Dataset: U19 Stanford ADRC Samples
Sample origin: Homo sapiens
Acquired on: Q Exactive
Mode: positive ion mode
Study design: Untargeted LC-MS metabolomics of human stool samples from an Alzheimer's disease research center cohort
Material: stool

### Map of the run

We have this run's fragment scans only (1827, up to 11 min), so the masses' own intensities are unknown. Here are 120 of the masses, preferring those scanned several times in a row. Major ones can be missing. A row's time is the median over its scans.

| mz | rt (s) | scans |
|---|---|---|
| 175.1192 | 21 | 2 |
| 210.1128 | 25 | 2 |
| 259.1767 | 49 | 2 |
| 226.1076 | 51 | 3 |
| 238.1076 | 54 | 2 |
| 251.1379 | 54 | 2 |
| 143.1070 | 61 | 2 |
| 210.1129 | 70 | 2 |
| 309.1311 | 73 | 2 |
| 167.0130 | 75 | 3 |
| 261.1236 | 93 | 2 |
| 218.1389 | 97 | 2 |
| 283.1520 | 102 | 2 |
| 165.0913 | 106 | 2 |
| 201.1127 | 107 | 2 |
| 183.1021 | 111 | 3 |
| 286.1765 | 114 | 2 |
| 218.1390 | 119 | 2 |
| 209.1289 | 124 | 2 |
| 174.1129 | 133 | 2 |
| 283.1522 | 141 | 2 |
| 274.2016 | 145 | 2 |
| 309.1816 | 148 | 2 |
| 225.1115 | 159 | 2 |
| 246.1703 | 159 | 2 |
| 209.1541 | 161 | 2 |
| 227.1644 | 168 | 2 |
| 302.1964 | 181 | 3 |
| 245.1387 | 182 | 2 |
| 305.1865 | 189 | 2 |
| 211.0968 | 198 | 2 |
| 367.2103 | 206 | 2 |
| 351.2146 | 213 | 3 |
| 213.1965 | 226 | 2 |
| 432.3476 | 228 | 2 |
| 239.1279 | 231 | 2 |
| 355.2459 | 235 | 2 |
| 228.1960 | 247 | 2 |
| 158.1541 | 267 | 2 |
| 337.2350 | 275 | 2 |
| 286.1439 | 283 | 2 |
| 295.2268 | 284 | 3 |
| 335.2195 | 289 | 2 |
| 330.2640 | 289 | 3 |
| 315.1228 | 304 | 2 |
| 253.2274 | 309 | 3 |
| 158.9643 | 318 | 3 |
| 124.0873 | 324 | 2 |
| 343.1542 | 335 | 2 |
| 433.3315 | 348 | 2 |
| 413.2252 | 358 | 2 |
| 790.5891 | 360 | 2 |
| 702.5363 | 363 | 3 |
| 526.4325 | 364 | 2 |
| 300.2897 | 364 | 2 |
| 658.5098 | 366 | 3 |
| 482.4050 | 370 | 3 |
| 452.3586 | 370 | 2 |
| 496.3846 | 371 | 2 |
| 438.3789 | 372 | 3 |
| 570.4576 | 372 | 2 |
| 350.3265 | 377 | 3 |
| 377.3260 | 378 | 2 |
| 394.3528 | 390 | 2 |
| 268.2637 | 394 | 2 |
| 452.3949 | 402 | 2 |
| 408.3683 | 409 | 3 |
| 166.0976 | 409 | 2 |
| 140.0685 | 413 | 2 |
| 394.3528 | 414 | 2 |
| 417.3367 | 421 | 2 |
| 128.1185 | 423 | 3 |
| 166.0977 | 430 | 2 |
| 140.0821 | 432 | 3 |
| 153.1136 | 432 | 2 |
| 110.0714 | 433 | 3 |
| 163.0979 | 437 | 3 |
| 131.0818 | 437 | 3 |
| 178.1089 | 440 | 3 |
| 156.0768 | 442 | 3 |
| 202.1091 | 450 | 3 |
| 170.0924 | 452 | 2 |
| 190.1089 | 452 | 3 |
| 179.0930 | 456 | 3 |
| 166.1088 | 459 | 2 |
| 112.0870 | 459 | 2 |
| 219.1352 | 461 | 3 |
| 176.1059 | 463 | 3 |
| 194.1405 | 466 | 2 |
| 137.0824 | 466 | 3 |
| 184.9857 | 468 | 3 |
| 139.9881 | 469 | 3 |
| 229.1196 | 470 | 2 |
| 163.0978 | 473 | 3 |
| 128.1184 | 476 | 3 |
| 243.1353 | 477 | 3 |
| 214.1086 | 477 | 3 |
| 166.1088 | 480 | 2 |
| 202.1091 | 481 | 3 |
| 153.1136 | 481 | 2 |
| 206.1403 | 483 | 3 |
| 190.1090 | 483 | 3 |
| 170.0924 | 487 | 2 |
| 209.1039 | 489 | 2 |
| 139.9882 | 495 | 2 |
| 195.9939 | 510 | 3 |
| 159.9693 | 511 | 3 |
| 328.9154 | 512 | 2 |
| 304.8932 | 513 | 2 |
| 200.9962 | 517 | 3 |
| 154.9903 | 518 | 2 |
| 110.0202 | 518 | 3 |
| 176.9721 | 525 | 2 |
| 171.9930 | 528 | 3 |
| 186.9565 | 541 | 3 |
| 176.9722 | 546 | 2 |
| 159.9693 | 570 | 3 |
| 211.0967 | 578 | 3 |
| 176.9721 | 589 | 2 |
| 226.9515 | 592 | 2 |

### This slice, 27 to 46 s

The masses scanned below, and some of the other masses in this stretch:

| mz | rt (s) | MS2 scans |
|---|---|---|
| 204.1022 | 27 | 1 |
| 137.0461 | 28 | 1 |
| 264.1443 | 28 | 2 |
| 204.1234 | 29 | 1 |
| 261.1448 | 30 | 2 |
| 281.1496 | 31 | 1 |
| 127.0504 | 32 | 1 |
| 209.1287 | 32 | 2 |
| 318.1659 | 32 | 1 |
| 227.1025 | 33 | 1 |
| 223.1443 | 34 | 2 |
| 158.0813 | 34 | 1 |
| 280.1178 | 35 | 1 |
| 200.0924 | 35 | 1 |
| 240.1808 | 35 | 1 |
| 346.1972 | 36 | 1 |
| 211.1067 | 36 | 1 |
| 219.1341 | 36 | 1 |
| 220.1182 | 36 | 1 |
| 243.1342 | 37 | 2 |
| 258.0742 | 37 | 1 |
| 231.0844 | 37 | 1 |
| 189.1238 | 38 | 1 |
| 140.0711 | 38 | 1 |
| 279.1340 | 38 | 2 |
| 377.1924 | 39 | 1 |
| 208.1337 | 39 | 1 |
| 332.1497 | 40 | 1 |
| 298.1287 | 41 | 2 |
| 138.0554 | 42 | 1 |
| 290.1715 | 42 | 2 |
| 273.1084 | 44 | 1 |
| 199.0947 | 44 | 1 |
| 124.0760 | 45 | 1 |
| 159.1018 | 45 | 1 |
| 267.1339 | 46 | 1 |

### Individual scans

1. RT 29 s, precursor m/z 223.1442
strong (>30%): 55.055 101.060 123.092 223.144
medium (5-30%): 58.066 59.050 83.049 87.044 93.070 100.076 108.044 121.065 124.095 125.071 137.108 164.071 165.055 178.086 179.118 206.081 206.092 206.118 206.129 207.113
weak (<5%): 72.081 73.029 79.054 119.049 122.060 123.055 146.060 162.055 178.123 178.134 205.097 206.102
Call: Ion formula C12H19N2O2+; adduct and structure open. (p = 0.96).
Peaks:
  m/z 55.055 C4H7+ (loss of C8H12N2O2)
  m/z 58.066 C3H8N+ (loss of C9H11NO2)
  m/z 59.050 C3H7O+ (loss of C9H12N2O)
  m/z 72.081 C4H10N+ (loss of C8H9NO2)
  m/z 73.029 C3H5O2+ (loss of C9H14N2)
  m/z 79.054 C6H7+ (loss of C6H12N2O2)
  m/z 83.049 C5H7O+ (loss of C7H12N2O)
  m/z 87.044 C4H7O2+ (loss of C8H12N2)
  m/z 93.070 C7H9+ (loss of C5H10N2O2)
  m/z 100.076 C5H10NO+ (loss of C7H9NO)
  m/z 101.060 C5H9O2+ (loss of C7H10N2)
  m/z 108.044 C6H6NO+ (loss of C6H13NO)
  m/z 119.049 C8H7O+ (loss of C4H12N2O)
  m/z 121.065 C8H9O+ (loss of C4H10N2O)
  m/z 122.060 C7H8NO+ (loss of C5H11NO)
  m/z 123.055 C6H7N2O+ (loss of C6H12O)
  m/z 123.092 C7H11N2+ (loss of C5H8O2)
  m/z 125.071 C6H9N2O+ (loss of C6H10O)
  m/z 137.108 C8H13N2+ (loss of C4H6O2)
  m/z 146.060 C9H8NO+
  m/z 164.071 C9H10NO2+ (loss of C3H9N)
  m/z 178.086 C10H12NO2+ (loss of C2H7N)
  m/z 178.123 C11H16NO+ (loss of CH3NO)
  m/z 179.118 C10H15N2O+ (loss of C2H4O)
  m/z 206.118 C12H16NO2+ (loss of NH3)
  m/z 207.113 C11H15N2O2+ (loss of CH4)
  m/z 223.144 C12H19N2O2+ precursor

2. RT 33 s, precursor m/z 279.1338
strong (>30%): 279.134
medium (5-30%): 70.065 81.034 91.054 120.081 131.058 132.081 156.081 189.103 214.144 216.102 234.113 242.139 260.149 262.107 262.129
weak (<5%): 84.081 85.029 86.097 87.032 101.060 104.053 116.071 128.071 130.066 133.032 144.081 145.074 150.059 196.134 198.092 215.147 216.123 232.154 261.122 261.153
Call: Ion formula probably C14H19N2O4+. (p = 0.57).
Peaks:
  m/z 70.065 C4H8N+
  m/z 81.034 C5H5O+ (loss of C9H14N2O3)
  m/z 84.081 C5H10N+ (loss of C9H9NO4)
  m/z 85.029 C4H5O2+ (loss of C10H14N2O2)
  m/z 86.097 C5H12N+ (loss of C9H7NO4)
  m/z 91.054 C7H7+ (loss of C7H12N2O4)
  m/z 101.060 C5H9O2+ (loss of C9H10N2O2)
  m/z 116.071 C5H10NO2+ (loss of C9H9NO2)
  m/z 120.081 C8H10N+ (loss of C6H9NO4)
  m/z 128.071 C6H10NO2+ (loss of C8H9NO2)
  m/z 130.066 C9H8N+ (loss of C5H11NO4)
  m/z 132.081 C9H10N+ (loss of C5H9NO4)
  m/z 144.081 C10H10N+ (loss of C4H9NO4)
  m/z 156.081 C11H10N+ (loss of C3H9NO4)
  m/z 189.103 C11H13N2O+ (loss of C3H6O3)
  m/z 196.134 C11H18NO2+ (loss of C3HNO2)
  m/z 198.092 C13H12NO+
  m/z 216.102 C13H14NO2+ (loss of CH5NO2)
  m/z 234.113 C13H16NO3+ (loss of CH3NO)
  m/z 262.107 C14H16NO4+ (loss of NH3)
  m/z 279.134 C14H19N2O4+ precursor

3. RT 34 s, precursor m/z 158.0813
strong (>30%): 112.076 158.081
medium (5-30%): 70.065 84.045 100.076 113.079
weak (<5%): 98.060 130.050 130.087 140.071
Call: Ion formula C7H12NO3+; adduct and structure open. (p = 1.00).
Peaks:
  m/z 70.065 C4H8N+ (loss of C3H4O3)
  m/z 84.045 C4H6NO+ (loss of C3H6O2)
  m/z 98.060 C5H8NO+ (loss of C2H4O2)
  m/z 100.076 C5H10NO+ (loss of C2H2O2)
  m/z 112.076 C6H10NO+ (loss of CH2O2)
  m/z 130.087 C6H12NO2+ (loss of CO)
  m/z 140.071 C7H10NO2+ (loss of H2O)
  m/z 158.081 C7H12NO3+ precursor

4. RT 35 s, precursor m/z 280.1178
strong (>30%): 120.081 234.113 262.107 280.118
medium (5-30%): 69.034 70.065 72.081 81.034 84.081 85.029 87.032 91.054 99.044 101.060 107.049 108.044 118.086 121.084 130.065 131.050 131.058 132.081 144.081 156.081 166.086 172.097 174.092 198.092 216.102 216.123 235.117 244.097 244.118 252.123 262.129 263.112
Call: Ion formula C14H18NO5+; adduct and structure open. (p = 0.99).
Peaks:
  m/z 69.034 C4H5O+
  m/z 70.065 C4H8N+
  m/z 72.081 C4H10N+
  m/z 81.034 C5H5O+ (loss of C9H13NO4)
  m/z 84.081 C5H10N+ (loss of C9H8O5)
  m/z 85.029 C4H5O2+ (loss of C10H13NO3)
  m/z 91.054 C7H7+ (loss of C7H11NO5)
  m/z 99.044 C5H7O2+ (loss of C9H11NO3)
  m/z 101.060 C5H9O2+ (loss of C9H9NO3)
  m/z 107.049 C7H7O+ (loss of C7H11NO4)
  m/z 108.044 C6H6NO+ (loss of C8H12O4)
  m/z 118.086 C5H12NO2+ (loss of C9H6O3)
  m/z 120.081 C8H10N+ (loss of C6H8O5)
  m/z 130.065 C9H8N+ (loss of C5H10O5)
  m/z 131.050 C9H7O+ (loss of C5H11NO4)
  m/z 132.081 C9H10N+ (loss of C5H8O5)
  m/z 144.081 C10H10N+ (loss of C4H8O5)
  m/z 156.081 C11H10N+ (loss of C3H8O5)
  m/z 166.086 C9H12NO2+ (loss of C5H6O3)
  m/z 172.097 C8H14NO3+ (loss of C6H4O2)
  m/z 174.092 C11H12NO+ (loss of C3H6O4)
  m/z 198.092 C13H12NO+
  m/z 216.102 C13H14NO2+ (loss of CH2O2 + H2O)
  m/z 234.113 C13H16NO3+ (loss of CH2O2)
  m/z 244.097 C14H14NO3+ (loss of 2 H2O)
  m/z 252.123 C13H18NO4+ (loss of CO)
  m/z 262.107 C14H16NO4+ (loss of H2O)
  m/z 280.118 C14H18NO5+ precursor

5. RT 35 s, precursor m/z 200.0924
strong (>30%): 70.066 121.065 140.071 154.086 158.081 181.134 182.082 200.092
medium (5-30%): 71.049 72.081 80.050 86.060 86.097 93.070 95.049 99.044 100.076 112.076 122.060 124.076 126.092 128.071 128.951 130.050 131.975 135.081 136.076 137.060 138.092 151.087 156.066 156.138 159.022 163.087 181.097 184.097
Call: Ion formula C9H14NO4+; adduct and structure open. (p = 0.92).
Peaks:
  m/z 70.066 C4H8N+ (loss of C5H6O4)
  m/z 71.049 C4H7O+ (loss of C5H7NO3)
  m/z 72.081 C4H10N+ (loss of C5H4O4)
  m/z 80.050 C5H6N+ (loss of C4H8O4)
  m/z 86.060 C4H8NO+ (loss of C5H6O3)
  m/z 86.097 C5H12N+ (loss of C4H2O4)
  m/z 93.070 C7H9+ (loss of C2H5NO4)
  m/z 95.049 C6H7O+ (loss of C3H7NO3)
  m/z 99.044 C5H7O2+ (loss of C4H7NO2)
  m/z 100.076 C5H10NO+ (loss of C4H4O3)
  m/z 112.076 C6H10NO+ (loss of C3H4O3)
  m/z 121.065 C8H9O+ (loss of CH5NO3)
  m/z 122.060 C7H8NO+ (loss of C2H6O3)
  m/z 124.076 C7H10NO+ (loss of C2H4O3)
  m/z 126.092 C7H12NO+ (loss of C2H2O3)
  m/z 128.071 C6H10NO2+ (loss of C3H4O2)
  m/z 130.050 C5H8NO3+ (loss of C4H6O)
  m/z 136.076 C8H10NO+ (loss of CH2O2 + H2O)
  m/z 137.060 C8H9O2+ (loss of CH5NO2)
  m/z 138.092 C8H12NO+ (loss of CH2O3)
  m/z 140.071 C7H10NO2+ (loss of C2H4O2)
  m/z 154.086 C8H12NO2+ (loss of CH2O2)
  m/z 156.066 C7H10NO3+ (loss of C2H4O)
  m/z 158.081 C7H12NO3+ (loss of C2H2O)
  m/z 182.082 C9H12NO3+ (loss of H2O)
  m/z 200.092 C9H14NO4+ precursor

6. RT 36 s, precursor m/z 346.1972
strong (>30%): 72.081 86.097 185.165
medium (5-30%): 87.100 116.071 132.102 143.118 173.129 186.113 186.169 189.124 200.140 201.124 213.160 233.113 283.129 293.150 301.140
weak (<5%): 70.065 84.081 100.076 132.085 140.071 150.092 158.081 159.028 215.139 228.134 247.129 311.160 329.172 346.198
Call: C15H28N3O6+; most likely C15H27N3O6 as [M+H]+. No structure assigned. (p = 0.96). Class: Polypeptides.
Ranked candidates for C15H27N3O6 [M+H]+:
  Val-Leu-Asp, CC(C)CC(NC(=O)C(N)C(C)C)C(=O)NC(CC(=O)O)C(=O)O (7%)
  Val-Ile-Asp, CCC(C)C(NC(=O)C(N)C(C)C)C(=O)NC(CC(=O)O)C(=O)O (4%)
  not listed (89%)
Peaks:
  m/z 72.081 C4H10N+
  m/z 86.097 C5H12N+
  m/z 116.071 C5H10NO2+
  m/z 132.102 C6H14NO2+
  m/z 140.071 C7H10NO2+
  m/z 143.118 C7H15N2O+
  m/z 158.081 C7H12NO3+ (loss of C8H16N2O3)
  m/z 173.129 C8H17N2O2+ (loss of C7H11NO4)
  m/z 185.165 C10H21N2O+ (loss of C5H7NO5)
  m/z 186.113 C9H16NO3+ (loss of C6H12N2O3)
  m/z 189.124 C8H17N2O3+ (loss of C7H11NO3)
  m/z 200.140 C9H18N3O2+ (loss of C6H10O4)
  m/z 201.124 C9H17N2O3+ (loss of C6H11NO3)
  m/z 213.160 C11H21N2O2+ (loss of C4H7NO4)
  m/z 215.139 C10H19N2O3+ (loss of C5H9NO3)
  m/z 233.113 C9H17N2O5+ (loss of C6H11NO)
  m/z 283.129 C13H19N2O5+
  m/z 293.150 C15H21N2O4+ (loss of 2 H2O + NH3)
  m/z 301.140 C13H21N2O6+ (loss of C2H7N)
  m/z 329.172 C15H25N2O6+ (loss of NH3)
  m/z 346.198 C15H28N3O6+ precursor

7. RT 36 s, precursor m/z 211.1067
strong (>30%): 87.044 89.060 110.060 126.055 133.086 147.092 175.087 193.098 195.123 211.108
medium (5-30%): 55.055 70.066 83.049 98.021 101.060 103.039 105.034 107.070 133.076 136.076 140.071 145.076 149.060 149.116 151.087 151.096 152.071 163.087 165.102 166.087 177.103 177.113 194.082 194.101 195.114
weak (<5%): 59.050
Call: Ion formula C10H15N2O3+; adduct and structure open. (p = 0.99).
Peaks:
  m/z 55.055 C4H7+ (loss of C6H8N2O3)
  m/z 59.050 C3H7O+ (loss of C7H8N2O2)
  m/z 70.066 C4H8N+ (loss of C6H7NO3)
  m/z 83.049 C5H7O+ (loss of C5H8N2O2)
  m/z 87.044 C4H7O2+ (loss of C6H8N2O)
  m/z 89.060 C4H9O2+ (loss of C6H6N2O)
  m/z 101.060 C5H9O2+ (loss of C5H6N2O)
  m/z 103.039 C4H7O3+ (loss of C6H8N2)
  m/z 105.034 C7H5O+ (loss of C3H10N2O2)
  m/z 107.070 C4H11O3+ (loss of C6H4N2)
  m/z 110.060 C6H8NO+ (loss of C4H7NO2)
  m/z 126.055 C6H8NO2+ (loss of C4H7NO)
  m/z 133.076 C8H9N2+ (loss of C2H6O3)
  m/z 133.086 C6H13O3+ (loss of C4H2N2)
  m/z 136.076 C8H10NO+ (loss of C2H5NO2)
  m/z 140.071 C7H10NO2+ (loss of C3H5NO)
  m/z 145.076 C9H9N2+
  m/z 147.092 C9H11N2+ (loss of CH2O2 + H2O)
  m/z 149.060 C9H9O2+ (loss of CH6N2O)
  m/z 151.087 C8H11N2O+ (loss of C2H4O2)
  m/z 152.071 C8H10NO2+ (loss of C2H5NO)
  m/z 163.087 C9H11N2O+ (loss of CH4O2)
  m/z 165.102 C9H13N2O+ (loss of CH2O2)
  m/z 166.087 C9H12NO2+ (loss of CH3NO)
  m/z 175.087 C10H11N2O+ (loss of 2 H2O)
  m/z 193.098 C10H13N2O2+ (loss of H2O)
  m/z 194.082 C10H12NO3+ (loss of NH3)
  m/z 211.108 C10H15N2O3+ precursor

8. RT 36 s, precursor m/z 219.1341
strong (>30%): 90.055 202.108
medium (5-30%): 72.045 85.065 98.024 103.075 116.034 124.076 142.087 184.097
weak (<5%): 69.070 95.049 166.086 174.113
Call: C9H19N2O4+; most likely C9H18N2O4 as [M+H]+. No structure assigned. (p = 0.96). Class: Carboxylic acids and derivatives.
Ranked candidates for C9H18N2O4 [M+H]+:
  Pantothenamide, CC(C)(CO)C(O)C(=O)NCCC(N)=O (47%)
  CC(C)(CN)C(O)C(=O)NCCC(=O)O (4%)
  not listed (49%)
Peaks:
  m/z 72.045 C3H6NO+ (loss of C6H13NO3)
  m/z 85.065 C5H9O+ (loss of C4H10N2O3)
  m/z 90.055 C3H8NO2+ (loss of C6H11NO2)
  m/z 98.024 C4H4NO2+
  m/z 103.075 C5H11O2+ (loss of C4H8N2O2)
  m/z 116.034 C4H6NO3+ (loss of C5H13NO)
  m/z 124.076 C7H10NO+
  m/z 142.087 C7H12NO2+ (loss of C2H7NO2)
  m/z 184.097 C9H14NO3+ (loss of H2O + NH3)
  m/z 202.108 C9H16NO4+ (loss of NH3)

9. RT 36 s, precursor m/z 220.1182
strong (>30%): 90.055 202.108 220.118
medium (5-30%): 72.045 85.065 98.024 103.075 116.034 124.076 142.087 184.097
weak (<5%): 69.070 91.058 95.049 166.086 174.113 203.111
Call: pantothenic acid, C9H17NO5, [M+H]+, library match (level 2). SMILES CC(C)(CO)C(O)C(=O)NCCC(=O)O. (Organic oxygen compounds > Organooxygen compounds).
Peaks:
  m/z 69.070 C5H9+ (loss of C4H9NO5)
  m/z 72.045 C3H6NO+ (loss of C6H12O4)
  m/z 85.065 C5H9O+ (loss of C4H9NO4)
  m/z 90.055 C3H8NO2+ (loss of C6H10O3)
  m/z 95.049 C6H7O+
  m/z 98.024 C4H4NO2+
  m/z 103.075 C5H11O2+ (piece *C(O)C(C)(C)CO)
  m/z 116.034 C4H6NO3+ (piece *C(=O)NCCC(=O)O)
  m/z 124.076 C7H10NO+
  m/z 142.087 C7H12NO2+ (loss of C2H6O3)
  m/z 166.086 C9H12NO2+ (loss of 3 H2O)
  m/z 174.113 C8H16NO3+ (loss of CH2O2)
  m/z 184.097 C9H14NO3+ (loss of 2 H2O)
  m/z 202.108 C9H16NO4+ (loss of H2O)
  m/z 220.118 C9H18NO5+ precursor

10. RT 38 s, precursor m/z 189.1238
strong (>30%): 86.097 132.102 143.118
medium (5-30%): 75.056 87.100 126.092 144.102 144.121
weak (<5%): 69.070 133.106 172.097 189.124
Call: Ion formula C8H17N2O3+; adduct and structure open. (p = 1.00). Class: Carboxylic acids and derivatives.
Peaks:
  m/z 69.070 C5H9+ (loss of C3H8N2O3)
  m/z 75.056 C2H7N2O+ (loss of C6H10O2)
  m/z 86.097 C5H12N+ (loss of C3H5NO3)
  m/z 126.092 C7H12NO+ (loss of CH5NO2)
  m/z 132.102 C6H14NO2+ (loss of C2H3NO)
  m/z 143.118 C7H15N2O+ (loss of CH2O2)
  m/z 144.102 C7H14NO2+ (loss of CH3NO)
  m/z 189.124 C8H17N2O3+ precursor

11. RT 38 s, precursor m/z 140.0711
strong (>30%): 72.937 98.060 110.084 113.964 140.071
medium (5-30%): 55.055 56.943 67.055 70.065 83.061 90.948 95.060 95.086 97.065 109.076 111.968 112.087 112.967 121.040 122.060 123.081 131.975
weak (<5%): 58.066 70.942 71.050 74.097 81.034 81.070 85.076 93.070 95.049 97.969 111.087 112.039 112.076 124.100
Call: Ion formula probably C7H10NO2+. Another ion of the same compound would help confirm this.

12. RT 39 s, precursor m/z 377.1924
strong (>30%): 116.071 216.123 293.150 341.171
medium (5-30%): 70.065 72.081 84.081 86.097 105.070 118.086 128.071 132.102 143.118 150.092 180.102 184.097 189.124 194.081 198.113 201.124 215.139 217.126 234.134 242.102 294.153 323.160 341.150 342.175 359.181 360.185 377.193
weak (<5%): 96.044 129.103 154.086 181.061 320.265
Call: C16H29N2O8+; most likely C16H28N2O8 as [M+H]+. No structure assigned. (p = 0.93). Class: Carboxylic acids and derivatives.
Peaks:
  m/z 70.065 C4H8N+
  m/z 72.081 C4H10N+
  m/z 84.081 C5H10N+
  m/z 86.097 C5H12N+
  m/z 96.044 C5H6NO+
  m/z 105.070 C8H9+
  m/z 116.071 C5H10NO2+
  m/z 118.086 C5H12NO2+
  m/z 128.071 C6H10NO2+
  m/z 129.103 C6H13N2O+
  m/z 132.102 C6H14NO2+
  m/z 143.118 C7H15N2O+
  m/z 150.092 C9H12NO+
  m/z 154.086 C8H12NO2+
  m/z 180.102 C10H14NO2+ (loss of C6H15NO6)
  m/z 184.097 C9H14NO3+ (loss of C7H15NO5)
  m/z 189.124 C8H17N2O3+ (loss of C8H12O5)
  m/z 194.081 C10H12NO3+
  m/z 198.113 C10H16NO3+ (loss of C6H13NO5)
  m/z 201.124 C9H17N2O3+ (loss of C7H12O5)
  m/z 215.139 C10H19N2O3+ (loss of C6H10O5)
  m/z 216.123 C10H18NO4+ (loss of C6H11NO4)
  m/z 234.134 C10H20NO5+ (loss of C6H9NO3)
  m/z 242.102 C11H16NO5+ (loss of C5H13NO3)
  m/z 293.150 C15H21N2O4+
  m/z 323.160 C16H23N2O5+ (loss of 3 H2O)
  m/z 341.171 C16H25N2O6+ (loss of 2 H2O)
  m/z 359.181 C16H27N2O7+ (loss of H2O)
  m/z 377.193 C16H29N2O8+ precursor

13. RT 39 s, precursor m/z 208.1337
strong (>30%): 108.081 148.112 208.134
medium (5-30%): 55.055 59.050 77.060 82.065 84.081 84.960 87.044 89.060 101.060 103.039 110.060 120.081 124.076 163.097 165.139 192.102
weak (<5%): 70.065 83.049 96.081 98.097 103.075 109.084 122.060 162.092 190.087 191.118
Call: Ion formula C12H18NO2+; adduct and structure open. (p = 0.93).
Peaks:
  m/z 55.055 C4H7+ (loss of C8H11NO2)
  m/z 59.050 C3H7O+ (loss of C9H11NO)
  m/z 77.060 C3H9O2+ (loss of C9H9N)
  m/z 82.065 C5H8N+ (loss of C7H10O2)
  m/z 83.049 C5H7O+ (loss of C7H11NO)
  m/z 84.081 C5H10N+ (loss of C7H8O2)
  m/z 87.044 C4H7O2+ (loss of C8H11N)
  m/z 96.081 C6H10N+ (loss of C6H8O2)
  m/z 101.060 C5H9O2+ (loss of C7H9N)
  m/z 103.075 C5H11O2+ (loss of C7H7N)
  m/z 108.081 C7H10N+ (loss of C5H8O2)
  m/z 110.060 C6H8NO+ (loss of C6H10O)
  m/z 120.081 C8H10N+ (loss of C4H8O2)
  m/z 122.060 C7H8NO+ (loss of C5H10O)
  m/z 124.076 C7H10NO+ (loss of C5H8O)
  m/z 148.112 C10H14N+ (loss of C2H4O2)
  m/z 162.092 C10H12NO+ (loss of C2H6O)
  m/z 192.102 C11H14NO2+ (loss of CH4)
  m/z 208.134 C12H18NO2+ precursor

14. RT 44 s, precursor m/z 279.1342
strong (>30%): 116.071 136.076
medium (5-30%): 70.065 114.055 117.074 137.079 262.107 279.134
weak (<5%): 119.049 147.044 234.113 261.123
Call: tyrosyl-proline, C14H18N2O4, [M+H]+, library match (level 2). SMILES C(c1ccc(O)cc1)C(N)C(=O)N1CCCC1C(=O)O.
Peaks:
  m/z 70.065 C4H8N+ pyrrolinium (proline/pyrrolidine immonium)
  m/z 114.055 C5H8NO2+ (piece *N1CCCC1C(=O)O)
  m/z 116.071 C5H10NO2+ (piece *N1CCCC1C(=O)O)
  m/z 119.049 C8H7O+ (loss of C6H12N2O3)
  m/z 136.076 C8H10NO+ tyrosine immonium
  m/z 147.044 C9H7O2+ (loss of C5H12N2O2)
  m/z 234.113 C13H16NO3+ (loss of CH3NO)
  m/z 262.107 C14H16NO4+ (loss of NH3)
  m/z 279.134 C14H19N2O4+ precursor

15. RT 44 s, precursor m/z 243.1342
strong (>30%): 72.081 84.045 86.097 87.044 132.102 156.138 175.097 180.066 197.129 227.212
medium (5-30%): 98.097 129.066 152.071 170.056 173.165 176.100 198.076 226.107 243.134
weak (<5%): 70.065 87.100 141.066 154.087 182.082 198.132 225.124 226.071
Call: Ion formula C11H19N2O4+; adduct and structure open. (p = 1.00).
Peaks:
  m/z 72.081 C4H10N+ (loss of C7H9NO4)
  m/z 84.045 C4H6NO+ (loss of C7H13NO3)
  m/z 86.097 C5H12N+ (loss of C6H7NO4)
  m/z 87.044 C4H7O2+ (loss of C7H12N2O2)
  m/z 98.097 C6H12N+ (loss of C5H7NO4)
  m/z 129.066 C5H9N2O2+ (loss of C6H10O2)
  m/z 132.102 C6H14NO2+ (loss of C5H5NO2)
  m/z 141.066 C6H9N2O2+ (loss of C5H10O2)
  m/z 152.071 C8H10NO2+ (loss of C3H9NO2)
  m/z 154.087 C8H12NO2+ (loss of C3H7NO2)
  m/z 156.138 C9H18NO+ (loss of C2HNO3)
  m/z 175.097 C8H15O4+ (loss of C3H4N2)
  m/z 180.066 C9H10NO3+
  m/z 182.082 C9H12NO3+ (loss of C2H7NO)
  m/z 197.129 C10H17N2O2+ (loss of CH2O2)
  m/z 198.076 C9H12NO4+ (loss of C2H7N)
  m/z 226.107 C11H16NO4+ (loss of NH3)
  m/z 243.134 C11H19N2O4+ precursor

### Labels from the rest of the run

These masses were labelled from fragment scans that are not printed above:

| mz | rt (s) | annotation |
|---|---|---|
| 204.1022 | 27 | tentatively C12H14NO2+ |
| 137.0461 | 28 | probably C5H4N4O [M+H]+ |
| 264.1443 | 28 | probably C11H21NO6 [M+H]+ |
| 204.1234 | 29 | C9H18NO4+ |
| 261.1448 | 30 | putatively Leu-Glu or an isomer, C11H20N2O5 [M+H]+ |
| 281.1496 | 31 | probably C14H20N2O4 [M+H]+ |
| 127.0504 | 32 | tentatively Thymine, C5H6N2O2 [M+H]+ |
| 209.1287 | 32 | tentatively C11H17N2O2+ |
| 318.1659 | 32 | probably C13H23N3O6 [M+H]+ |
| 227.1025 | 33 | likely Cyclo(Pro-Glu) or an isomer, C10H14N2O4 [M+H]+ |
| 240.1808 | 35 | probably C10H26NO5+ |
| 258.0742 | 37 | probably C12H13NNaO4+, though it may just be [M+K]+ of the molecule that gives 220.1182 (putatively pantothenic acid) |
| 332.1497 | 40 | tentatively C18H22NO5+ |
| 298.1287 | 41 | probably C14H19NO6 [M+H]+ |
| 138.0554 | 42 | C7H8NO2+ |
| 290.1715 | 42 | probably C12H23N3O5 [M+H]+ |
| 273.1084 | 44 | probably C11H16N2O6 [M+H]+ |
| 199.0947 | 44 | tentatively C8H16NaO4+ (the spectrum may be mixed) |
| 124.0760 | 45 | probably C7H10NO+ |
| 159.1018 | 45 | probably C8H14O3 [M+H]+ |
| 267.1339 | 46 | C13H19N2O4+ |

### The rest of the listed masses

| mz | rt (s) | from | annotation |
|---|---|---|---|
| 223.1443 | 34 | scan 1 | C12H19N2O2+ |
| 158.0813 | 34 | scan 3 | C7H12NO3+ |
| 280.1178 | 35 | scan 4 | C14H18NO5+ |
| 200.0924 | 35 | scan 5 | C9H14NO4+ |
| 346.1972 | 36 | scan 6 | probably C15H27N3O6 [M+H]+ |
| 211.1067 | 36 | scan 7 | C10H15N2O3+ |
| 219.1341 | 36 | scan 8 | probably C9H18N2O4 [M+H]+ |
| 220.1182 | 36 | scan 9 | putatively pantothenic acid, C9H17NO5 [M+H]+ |
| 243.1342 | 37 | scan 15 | C11H19N2O4+ |
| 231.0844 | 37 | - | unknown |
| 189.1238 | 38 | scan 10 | C8H17N2O3+ |
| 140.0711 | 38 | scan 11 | tentatively C7H10NO2+ |
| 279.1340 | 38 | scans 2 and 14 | putatively tyrosyl-proline, C14H18N2O4 [M+H]+ |
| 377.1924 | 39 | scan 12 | probably C16H28N2O8 [M+H]+ |
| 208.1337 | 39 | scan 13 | C12H18NO2+ |